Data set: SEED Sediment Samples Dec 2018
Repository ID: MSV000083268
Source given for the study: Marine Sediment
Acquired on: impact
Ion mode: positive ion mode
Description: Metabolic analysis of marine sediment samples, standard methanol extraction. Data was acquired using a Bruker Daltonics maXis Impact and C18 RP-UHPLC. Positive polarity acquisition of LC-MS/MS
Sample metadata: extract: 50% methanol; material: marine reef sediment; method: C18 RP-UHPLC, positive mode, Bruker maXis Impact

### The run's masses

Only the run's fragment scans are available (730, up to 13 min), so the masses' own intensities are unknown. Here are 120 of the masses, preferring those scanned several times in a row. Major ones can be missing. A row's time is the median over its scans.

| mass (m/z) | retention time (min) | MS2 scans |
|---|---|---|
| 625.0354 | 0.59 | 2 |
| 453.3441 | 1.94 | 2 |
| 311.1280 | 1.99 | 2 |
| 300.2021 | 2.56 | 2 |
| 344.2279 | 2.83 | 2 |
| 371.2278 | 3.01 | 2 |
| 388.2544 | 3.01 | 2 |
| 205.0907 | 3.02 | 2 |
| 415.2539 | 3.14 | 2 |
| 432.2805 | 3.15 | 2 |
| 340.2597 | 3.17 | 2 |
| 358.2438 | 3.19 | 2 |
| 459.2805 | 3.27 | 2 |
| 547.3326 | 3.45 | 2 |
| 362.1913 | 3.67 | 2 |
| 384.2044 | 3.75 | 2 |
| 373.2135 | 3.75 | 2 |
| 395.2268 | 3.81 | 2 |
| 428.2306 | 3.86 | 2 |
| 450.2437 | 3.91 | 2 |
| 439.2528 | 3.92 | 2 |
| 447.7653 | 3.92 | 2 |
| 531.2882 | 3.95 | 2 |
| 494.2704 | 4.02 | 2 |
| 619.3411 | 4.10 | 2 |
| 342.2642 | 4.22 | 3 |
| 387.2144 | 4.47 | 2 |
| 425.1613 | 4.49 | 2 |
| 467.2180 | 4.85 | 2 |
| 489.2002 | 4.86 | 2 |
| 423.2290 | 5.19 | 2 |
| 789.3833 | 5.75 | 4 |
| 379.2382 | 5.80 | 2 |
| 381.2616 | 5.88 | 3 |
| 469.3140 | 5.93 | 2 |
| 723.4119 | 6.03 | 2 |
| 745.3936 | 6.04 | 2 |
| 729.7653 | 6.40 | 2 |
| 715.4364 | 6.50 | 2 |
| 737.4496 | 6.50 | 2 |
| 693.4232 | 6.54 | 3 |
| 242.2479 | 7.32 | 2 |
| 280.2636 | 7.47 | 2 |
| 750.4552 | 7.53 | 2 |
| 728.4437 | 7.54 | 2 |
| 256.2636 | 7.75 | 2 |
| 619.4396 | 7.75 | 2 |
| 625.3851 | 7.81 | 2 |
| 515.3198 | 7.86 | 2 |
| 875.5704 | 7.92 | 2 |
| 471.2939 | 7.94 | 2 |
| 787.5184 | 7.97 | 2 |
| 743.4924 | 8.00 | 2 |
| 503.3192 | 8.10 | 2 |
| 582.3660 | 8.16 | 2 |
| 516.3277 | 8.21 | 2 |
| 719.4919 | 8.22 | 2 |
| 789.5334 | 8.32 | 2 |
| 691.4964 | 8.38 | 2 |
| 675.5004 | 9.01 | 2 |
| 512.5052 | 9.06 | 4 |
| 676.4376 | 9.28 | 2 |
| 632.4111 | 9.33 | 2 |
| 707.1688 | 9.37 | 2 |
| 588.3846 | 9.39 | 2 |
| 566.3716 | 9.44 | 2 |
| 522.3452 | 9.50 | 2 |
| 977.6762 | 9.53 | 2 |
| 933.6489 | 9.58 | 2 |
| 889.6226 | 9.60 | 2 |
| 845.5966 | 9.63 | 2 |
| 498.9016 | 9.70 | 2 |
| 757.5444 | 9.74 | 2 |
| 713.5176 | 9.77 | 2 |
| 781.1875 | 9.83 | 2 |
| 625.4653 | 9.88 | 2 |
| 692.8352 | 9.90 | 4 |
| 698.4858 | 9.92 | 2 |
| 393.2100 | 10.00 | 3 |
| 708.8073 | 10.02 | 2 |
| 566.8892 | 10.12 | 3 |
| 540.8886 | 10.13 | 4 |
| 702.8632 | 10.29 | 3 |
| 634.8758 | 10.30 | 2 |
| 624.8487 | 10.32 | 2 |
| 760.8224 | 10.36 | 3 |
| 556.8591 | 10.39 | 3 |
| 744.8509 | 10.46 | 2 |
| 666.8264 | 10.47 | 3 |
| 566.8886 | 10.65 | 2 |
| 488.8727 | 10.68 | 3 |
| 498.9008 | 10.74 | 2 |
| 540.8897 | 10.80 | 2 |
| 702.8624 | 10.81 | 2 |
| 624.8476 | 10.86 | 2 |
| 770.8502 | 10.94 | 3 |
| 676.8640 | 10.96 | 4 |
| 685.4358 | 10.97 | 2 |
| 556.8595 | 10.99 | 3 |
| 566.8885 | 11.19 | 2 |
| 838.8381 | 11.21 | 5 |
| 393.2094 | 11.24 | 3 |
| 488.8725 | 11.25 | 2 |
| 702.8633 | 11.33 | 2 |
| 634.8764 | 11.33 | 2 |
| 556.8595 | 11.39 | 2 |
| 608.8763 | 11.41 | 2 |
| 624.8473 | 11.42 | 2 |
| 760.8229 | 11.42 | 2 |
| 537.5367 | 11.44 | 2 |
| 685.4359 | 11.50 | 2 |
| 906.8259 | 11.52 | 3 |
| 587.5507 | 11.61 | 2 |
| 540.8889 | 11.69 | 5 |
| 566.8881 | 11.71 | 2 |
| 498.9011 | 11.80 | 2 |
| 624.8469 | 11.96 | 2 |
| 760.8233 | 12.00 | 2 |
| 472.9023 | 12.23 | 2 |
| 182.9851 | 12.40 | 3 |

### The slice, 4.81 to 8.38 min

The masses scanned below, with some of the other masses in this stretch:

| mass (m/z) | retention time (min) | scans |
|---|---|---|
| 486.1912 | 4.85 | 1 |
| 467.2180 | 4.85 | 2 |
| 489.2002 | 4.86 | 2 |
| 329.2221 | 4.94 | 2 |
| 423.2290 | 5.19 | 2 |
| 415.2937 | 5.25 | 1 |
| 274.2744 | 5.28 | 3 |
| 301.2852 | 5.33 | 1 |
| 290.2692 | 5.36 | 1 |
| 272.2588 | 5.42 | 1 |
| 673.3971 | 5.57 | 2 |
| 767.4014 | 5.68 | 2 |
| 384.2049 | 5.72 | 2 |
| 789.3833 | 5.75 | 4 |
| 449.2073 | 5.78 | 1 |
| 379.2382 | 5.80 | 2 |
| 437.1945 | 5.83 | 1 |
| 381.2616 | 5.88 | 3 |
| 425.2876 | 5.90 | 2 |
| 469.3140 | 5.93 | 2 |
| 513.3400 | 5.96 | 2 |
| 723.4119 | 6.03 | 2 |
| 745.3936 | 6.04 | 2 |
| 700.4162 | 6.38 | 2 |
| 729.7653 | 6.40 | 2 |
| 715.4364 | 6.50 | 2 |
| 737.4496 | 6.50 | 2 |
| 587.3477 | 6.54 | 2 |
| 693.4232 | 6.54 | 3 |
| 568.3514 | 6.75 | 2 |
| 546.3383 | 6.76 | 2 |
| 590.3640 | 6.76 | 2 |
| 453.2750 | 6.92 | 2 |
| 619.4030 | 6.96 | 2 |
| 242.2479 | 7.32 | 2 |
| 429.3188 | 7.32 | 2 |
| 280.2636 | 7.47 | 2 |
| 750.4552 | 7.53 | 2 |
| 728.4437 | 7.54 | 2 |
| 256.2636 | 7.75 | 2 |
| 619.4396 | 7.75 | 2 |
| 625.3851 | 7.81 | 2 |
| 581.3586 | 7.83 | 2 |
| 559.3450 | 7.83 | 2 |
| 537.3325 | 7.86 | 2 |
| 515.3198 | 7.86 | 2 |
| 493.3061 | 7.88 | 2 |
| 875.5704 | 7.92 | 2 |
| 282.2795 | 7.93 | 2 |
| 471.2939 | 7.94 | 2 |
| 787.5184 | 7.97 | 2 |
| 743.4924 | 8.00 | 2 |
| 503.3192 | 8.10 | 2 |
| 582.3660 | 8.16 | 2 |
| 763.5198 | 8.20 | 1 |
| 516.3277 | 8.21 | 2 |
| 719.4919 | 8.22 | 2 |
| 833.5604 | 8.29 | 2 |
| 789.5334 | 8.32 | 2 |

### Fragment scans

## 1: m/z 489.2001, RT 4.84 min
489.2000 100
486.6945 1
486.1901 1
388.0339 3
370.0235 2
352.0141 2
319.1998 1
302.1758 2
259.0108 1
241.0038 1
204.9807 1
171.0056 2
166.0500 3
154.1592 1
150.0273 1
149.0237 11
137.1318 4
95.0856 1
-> Ion C26H30N2NaO6+, likely [M+Na]+ of C26H30N2O6; structure open. Another ion of the same compound would help confirm this.

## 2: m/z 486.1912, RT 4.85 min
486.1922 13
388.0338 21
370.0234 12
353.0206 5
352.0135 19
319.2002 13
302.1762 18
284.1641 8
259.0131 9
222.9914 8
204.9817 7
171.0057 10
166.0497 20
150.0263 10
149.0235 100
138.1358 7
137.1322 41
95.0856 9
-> Low-mass fragments fit 137.1322 C10H17+, 95.0856 C7H11+. Formula: undetermined. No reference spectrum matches.

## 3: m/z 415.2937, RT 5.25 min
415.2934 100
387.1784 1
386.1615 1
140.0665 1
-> Composition C23H40N2NaO3+; not identified further. Another ion of the same compound would help confirm this.

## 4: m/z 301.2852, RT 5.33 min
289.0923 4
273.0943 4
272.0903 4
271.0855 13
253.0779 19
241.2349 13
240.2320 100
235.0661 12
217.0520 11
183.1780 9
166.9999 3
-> [M+H]+ of C17H36N2O2; probably lauramidopropyl dimethylamine oxide, CCCCCCCCCCCC(=O)NCCC[N+](C)(C)[O-] or a near isomer. Likely class: Fatty Acyls. A better scan would help confirm this.

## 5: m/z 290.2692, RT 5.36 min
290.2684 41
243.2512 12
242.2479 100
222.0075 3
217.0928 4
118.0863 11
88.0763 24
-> Fragment formulas: 242.2479 C15H32NO+, 118.0863 C5H12NO2+, 88.0763 C4H10NO+. Best ion formula, uncertain: C16H36NO3+.
Structure candidates for C16H36NO3 [M]+, most likely first:
0.43 dodecyl-hydroxy-bis(2-hydroxyethyl)azanium, CCCCCCCCCCCC[N+](O)(CCO)CCO
0.57 other

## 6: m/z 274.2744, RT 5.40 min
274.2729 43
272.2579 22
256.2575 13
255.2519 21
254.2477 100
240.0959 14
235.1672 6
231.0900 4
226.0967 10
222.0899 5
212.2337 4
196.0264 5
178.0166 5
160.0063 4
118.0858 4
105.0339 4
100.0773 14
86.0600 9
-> Composition C16H36NO2+; not identified further. A better scan would help confirm this.

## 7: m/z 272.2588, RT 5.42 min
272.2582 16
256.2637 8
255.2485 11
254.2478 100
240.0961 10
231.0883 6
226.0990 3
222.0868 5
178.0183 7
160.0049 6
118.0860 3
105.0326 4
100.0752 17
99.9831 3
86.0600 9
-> Neutral losses: H2O to 254.2478. Fragments: 254.2478 C16H32NO+, 100.0752 C5H10NO+, 86.0600 C4H8NO+. Ion C16H34NO2+, likely [M+H]+ of C16H33NO2; structure open.
Structure candidates for C16H33NO2 [M+H]+, most likely first:
0.11 CCCCCCCCCCCCN1CCOC(O)C1 (in silico)
0.89 other

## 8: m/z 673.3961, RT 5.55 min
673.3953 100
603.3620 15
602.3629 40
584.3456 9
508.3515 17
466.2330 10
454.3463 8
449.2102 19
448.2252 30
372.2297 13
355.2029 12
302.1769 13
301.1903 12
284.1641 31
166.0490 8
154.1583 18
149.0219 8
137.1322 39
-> Assigned product ions: 284.1641 C18H22NO2+, 154.1583 C10H20N+, 137.1322 C10H17+. Best ion formula, uncertain: C39H53N4O6+.

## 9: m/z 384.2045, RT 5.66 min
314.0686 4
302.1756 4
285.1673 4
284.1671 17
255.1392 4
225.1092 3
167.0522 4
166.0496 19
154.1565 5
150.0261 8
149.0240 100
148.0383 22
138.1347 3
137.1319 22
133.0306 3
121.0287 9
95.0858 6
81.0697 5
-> Low-mass fragments fit 137.1319 C10H17+, 95.0858 C7H11+, 81.0697 C6H9+. Formula: undetermined. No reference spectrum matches.

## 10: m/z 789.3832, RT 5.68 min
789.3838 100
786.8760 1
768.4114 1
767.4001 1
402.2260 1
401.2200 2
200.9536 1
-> Best ion formula, uncertain: C44H54N4NaO8+. Another ion of the same compound would help confirm this.

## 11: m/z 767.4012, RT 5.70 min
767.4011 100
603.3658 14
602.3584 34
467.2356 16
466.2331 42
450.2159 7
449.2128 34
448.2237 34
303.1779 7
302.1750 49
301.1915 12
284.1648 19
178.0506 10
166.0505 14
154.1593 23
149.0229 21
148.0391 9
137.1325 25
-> Ion C44H55N4O8+, likely [M+H]+ of C44H54N4O8; structure open.

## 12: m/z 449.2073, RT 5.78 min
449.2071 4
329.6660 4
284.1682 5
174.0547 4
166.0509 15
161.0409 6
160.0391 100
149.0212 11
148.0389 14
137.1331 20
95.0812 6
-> Best ion formula, uncertain: C26H29N2O5+. A better scan would help confirm this.

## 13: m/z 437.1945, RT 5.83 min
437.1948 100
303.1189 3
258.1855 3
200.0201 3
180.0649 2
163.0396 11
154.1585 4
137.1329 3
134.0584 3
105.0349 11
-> Best ion formula, uncertain: C24H30NaO6+. A better scan would help confirm this.

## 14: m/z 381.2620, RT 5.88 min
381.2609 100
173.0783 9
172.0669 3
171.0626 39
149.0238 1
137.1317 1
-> Assigned product ions: 173.0783 C6H14NaO4+, 171.0626 C6H12NaO4+. Best ion formula, uncertain: C20H38NaO5+.

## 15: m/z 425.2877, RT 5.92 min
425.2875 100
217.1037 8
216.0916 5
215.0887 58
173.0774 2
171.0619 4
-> Ion C22H42NaO6+, likely [M+Na]+ of C22H42O6; structure open.

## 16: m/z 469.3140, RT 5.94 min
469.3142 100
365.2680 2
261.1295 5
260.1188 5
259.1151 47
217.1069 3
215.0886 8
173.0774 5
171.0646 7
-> Tentative formulas, best first: C24H46NaO7+, score 0.49. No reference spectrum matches.

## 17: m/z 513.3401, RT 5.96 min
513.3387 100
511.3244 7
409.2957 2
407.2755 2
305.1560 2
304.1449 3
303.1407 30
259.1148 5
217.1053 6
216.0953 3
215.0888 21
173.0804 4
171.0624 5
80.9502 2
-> Fragments: 303.1407 C12H24NaO7+, 217.1053 C8H18NaO5+, 215.0888 C8H16NaO5+. Ion C26H50NaO8+, likely [M+Na]+ of C26H50O8; structure open.

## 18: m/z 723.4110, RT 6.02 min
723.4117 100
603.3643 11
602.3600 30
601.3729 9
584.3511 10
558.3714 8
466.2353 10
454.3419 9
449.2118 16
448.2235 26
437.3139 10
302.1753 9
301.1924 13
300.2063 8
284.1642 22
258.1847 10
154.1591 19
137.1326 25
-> Fragments: 448.2235 C26H30N3O4+, 137.1326 C10H17+. Ion C43H55N4O6+, likely [M+H]+ of C43H54N4O6; structure open.

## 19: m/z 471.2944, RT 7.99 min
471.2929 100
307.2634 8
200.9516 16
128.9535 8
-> Best ion formula, uncertain: C25H43O8+. A better scan would help confirm this.

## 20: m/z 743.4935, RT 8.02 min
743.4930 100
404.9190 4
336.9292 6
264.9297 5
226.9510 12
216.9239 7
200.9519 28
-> Best ion formula, uncertain: C38H72NaO12+. Another ion of the same compound would help confirm this.

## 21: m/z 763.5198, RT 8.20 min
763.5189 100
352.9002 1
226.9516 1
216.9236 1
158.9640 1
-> Best ion formula, uncertain: C38H76NaO13+. A better scan would help confirm this.

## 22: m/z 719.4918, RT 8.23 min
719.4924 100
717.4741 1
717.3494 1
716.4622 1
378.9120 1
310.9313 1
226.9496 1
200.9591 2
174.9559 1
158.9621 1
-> Best ion formula, uncertain: C36H72NaO12+. Another ion of the same compound would help confirm this.

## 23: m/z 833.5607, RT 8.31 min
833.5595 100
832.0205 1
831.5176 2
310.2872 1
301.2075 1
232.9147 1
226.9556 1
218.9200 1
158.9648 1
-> Best ion formula, uncertain: C42H82NaO14+. Another ion of the same compound would help confirm this.

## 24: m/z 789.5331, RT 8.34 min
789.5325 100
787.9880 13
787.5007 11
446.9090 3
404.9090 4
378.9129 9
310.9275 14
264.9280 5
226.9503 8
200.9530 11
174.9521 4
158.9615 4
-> Best ion formula, uncertain: C40H78NaO13+. Another ion of the same compound would help confirm this.

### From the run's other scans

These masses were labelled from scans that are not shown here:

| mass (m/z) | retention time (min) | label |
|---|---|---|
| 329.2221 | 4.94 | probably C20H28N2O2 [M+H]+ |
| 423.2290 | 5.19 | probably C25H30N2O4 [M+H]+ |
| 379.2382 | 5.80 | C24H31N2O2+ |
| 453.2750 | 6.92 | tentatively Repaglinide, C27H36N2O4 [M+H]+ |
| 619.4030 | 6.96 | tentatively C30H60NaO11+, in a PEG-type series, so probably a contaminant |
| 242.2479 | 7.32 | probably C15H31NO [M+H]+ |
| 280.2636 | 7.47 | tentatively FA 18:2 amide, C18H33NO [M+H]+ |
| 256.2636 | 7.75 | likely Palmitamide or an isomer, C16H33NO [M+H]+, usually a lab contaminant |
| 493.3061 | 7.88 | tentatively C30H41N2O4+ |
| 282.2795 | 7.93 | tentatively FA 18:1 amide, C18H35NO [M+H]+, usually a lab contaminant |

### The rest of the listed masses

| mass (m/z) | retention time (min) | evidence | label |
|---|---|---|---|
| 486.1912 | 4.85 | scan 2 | no label |
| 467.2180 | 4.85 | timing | probably [M+H]+ of the molecule that gives 489.2002 (C26H30N2O6) |
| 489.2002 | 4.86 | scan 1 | probably C26H30N2O6 [M+Na]+ |
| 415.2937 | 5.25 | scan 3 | probably C23H40N2NaO3+ |
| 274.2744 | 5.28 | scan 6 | probably C16H36NO2+ |
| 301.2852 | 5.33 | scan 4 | likely lauramidopropyl dimethylamine oxide or an isomer, C17H36N2O2 [M+H]+, usually a lab contaminant |
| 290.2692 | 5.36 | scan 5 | tentatively C16H36NO3+ |
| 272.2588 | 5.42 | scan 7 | probably C16H33NO2 [M+H]+ |
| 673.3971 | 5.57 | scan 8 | tentatively C39H53N4O6+ |
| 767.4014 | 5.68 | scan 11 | probably C44H54N4O8 [M+H]+ |
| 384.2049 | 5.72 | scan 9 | no label |
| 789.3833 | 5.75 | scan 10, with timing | probably [M+Na]+ of the molecule that gives 767.4014 (C44H54N4O8) |
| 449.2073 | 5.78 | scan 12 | tentatively C26H29N2O5+ |
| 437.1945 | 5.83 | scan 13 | tentatively C24H30NaO6+ |
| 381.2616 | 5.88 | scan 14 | tentatively C20H38NaO5+ |
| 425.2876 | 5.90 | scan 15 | probably C22H42O6 [M+Na]+ |
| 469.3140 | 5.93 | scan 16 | no label |
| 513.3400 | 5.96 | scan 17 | probably C26H50O8 [M+Na]+ |
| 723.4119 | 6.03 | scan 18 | probably C43H54N4O6 [M+H]+ |
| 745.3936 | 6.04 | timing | probably [M+Na]+ of the molecule that gives 723.4119 (C43H54N4O6) |
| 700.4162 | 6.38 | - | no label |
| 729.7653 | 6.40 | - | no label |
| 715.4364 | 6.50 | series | likely a PEG-type polymer or detergent, in a series 44.026 Da apart in neutral mass |
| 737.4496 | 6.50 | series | likely a PEG-type polymer or detergent, in a series 44.026 Da apart in neutral mass |
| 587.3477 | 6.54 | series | likely a PEG-type polymer or detergent, in a series 44.026 Da apart in neutral mass |
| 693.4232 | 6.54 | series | likely a PEG-type polymer or detergent, in a series 44.026 Da apart in neutral mass |
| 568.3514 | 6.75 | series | likely a PEG-type polymer or detergent, in a series 44.026 Da apart in neutral mass |
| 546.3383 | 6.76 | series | likely a PEG-type polymer or detergent, in a series 44.026 Da apart in neutral mass |
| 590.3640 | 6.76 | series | likely a PEG-type polymer or detergent, in a series 44.026 Da apart in neutral mass |
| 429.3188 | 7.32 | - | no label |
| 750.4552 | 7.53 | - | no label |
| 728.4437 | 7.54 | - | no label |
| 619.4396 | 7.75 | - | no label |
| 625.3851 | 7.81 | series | likely a PEG-type polymer or detergent, in a series 44.026 Da apart in neutral mass |
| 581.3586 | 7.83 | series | likely a PEG-type polymer or detergent, in a series 44.026 Da apart in neutral mass |
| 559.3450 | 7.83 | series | likely a PEG-type polymer or detergent, in a series 44.026 Da apart in neutral mass |
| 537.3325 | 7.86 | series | likely a PEG-type polymer or detergent, in a series 44.026 Da apart in neutral mass |
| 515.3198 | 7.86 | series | likely a PEG-type polymer or detergent, in a series 44.026 Da apart in neutral mass |
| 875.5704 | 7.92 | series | likely a PEG-type polymer or detergent, in a series 44.026 Da apart in neutral mass |
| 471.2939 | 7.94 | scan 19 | tentatively C25H43O8+, in a PEG-type series, so probably a contaminant |
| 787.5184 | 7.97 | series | likely a PEG-type polymer or detergent, in a series 44.026 Da apart in neutral mass |
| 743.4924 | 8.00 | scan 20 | tentatively C38H72NaO12+, in a PEG-type series, so probably a contaminant |
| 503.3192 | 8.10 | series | likely a PEG-type polymer or detergent, in a series 44.026 Da apart in neutral mass |
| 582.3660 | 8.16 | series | likely a PEG-type polymer or detergent, in a series 44.026 Da apart in neutral mass |
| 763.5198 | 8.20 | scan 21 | tentatively C38H76NaO13+, in a PEG-type series, so probably a contaminant |
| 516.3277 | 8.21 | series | likely a PEG-type polymer or detergent, in a series 44.026 Da apart in neutral mass |
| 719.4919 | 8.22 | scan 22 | tentatively C36H72NaO12+, in a PEG-type series, so probably a contaminant |
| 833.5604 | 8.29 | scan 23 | tentatively C42H82NaO14+, in a PEG-type series, so probably a contaminant |
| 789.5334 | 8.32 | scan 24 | tentatively C40H78NaO13+, in a PEG-type series, so probably a contaminant |

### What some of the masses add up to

- At 4.86 min, 2 masses probably come from one molecule, C26H30N2O6: 489.2002 [M+Na]+ and 467.2180 [M+H]+.
- At 5.68 min, 2 masses probably come from one molecule, C44H54N4O8: 767.4014 [M+H]+ and 789.3833 [M+Na]+.
- At 6.03 min, 2 masses probably come from one molecule, C43H54N4O6: 723.4119 [M+H]+ and 745.3936 [M+Na]+.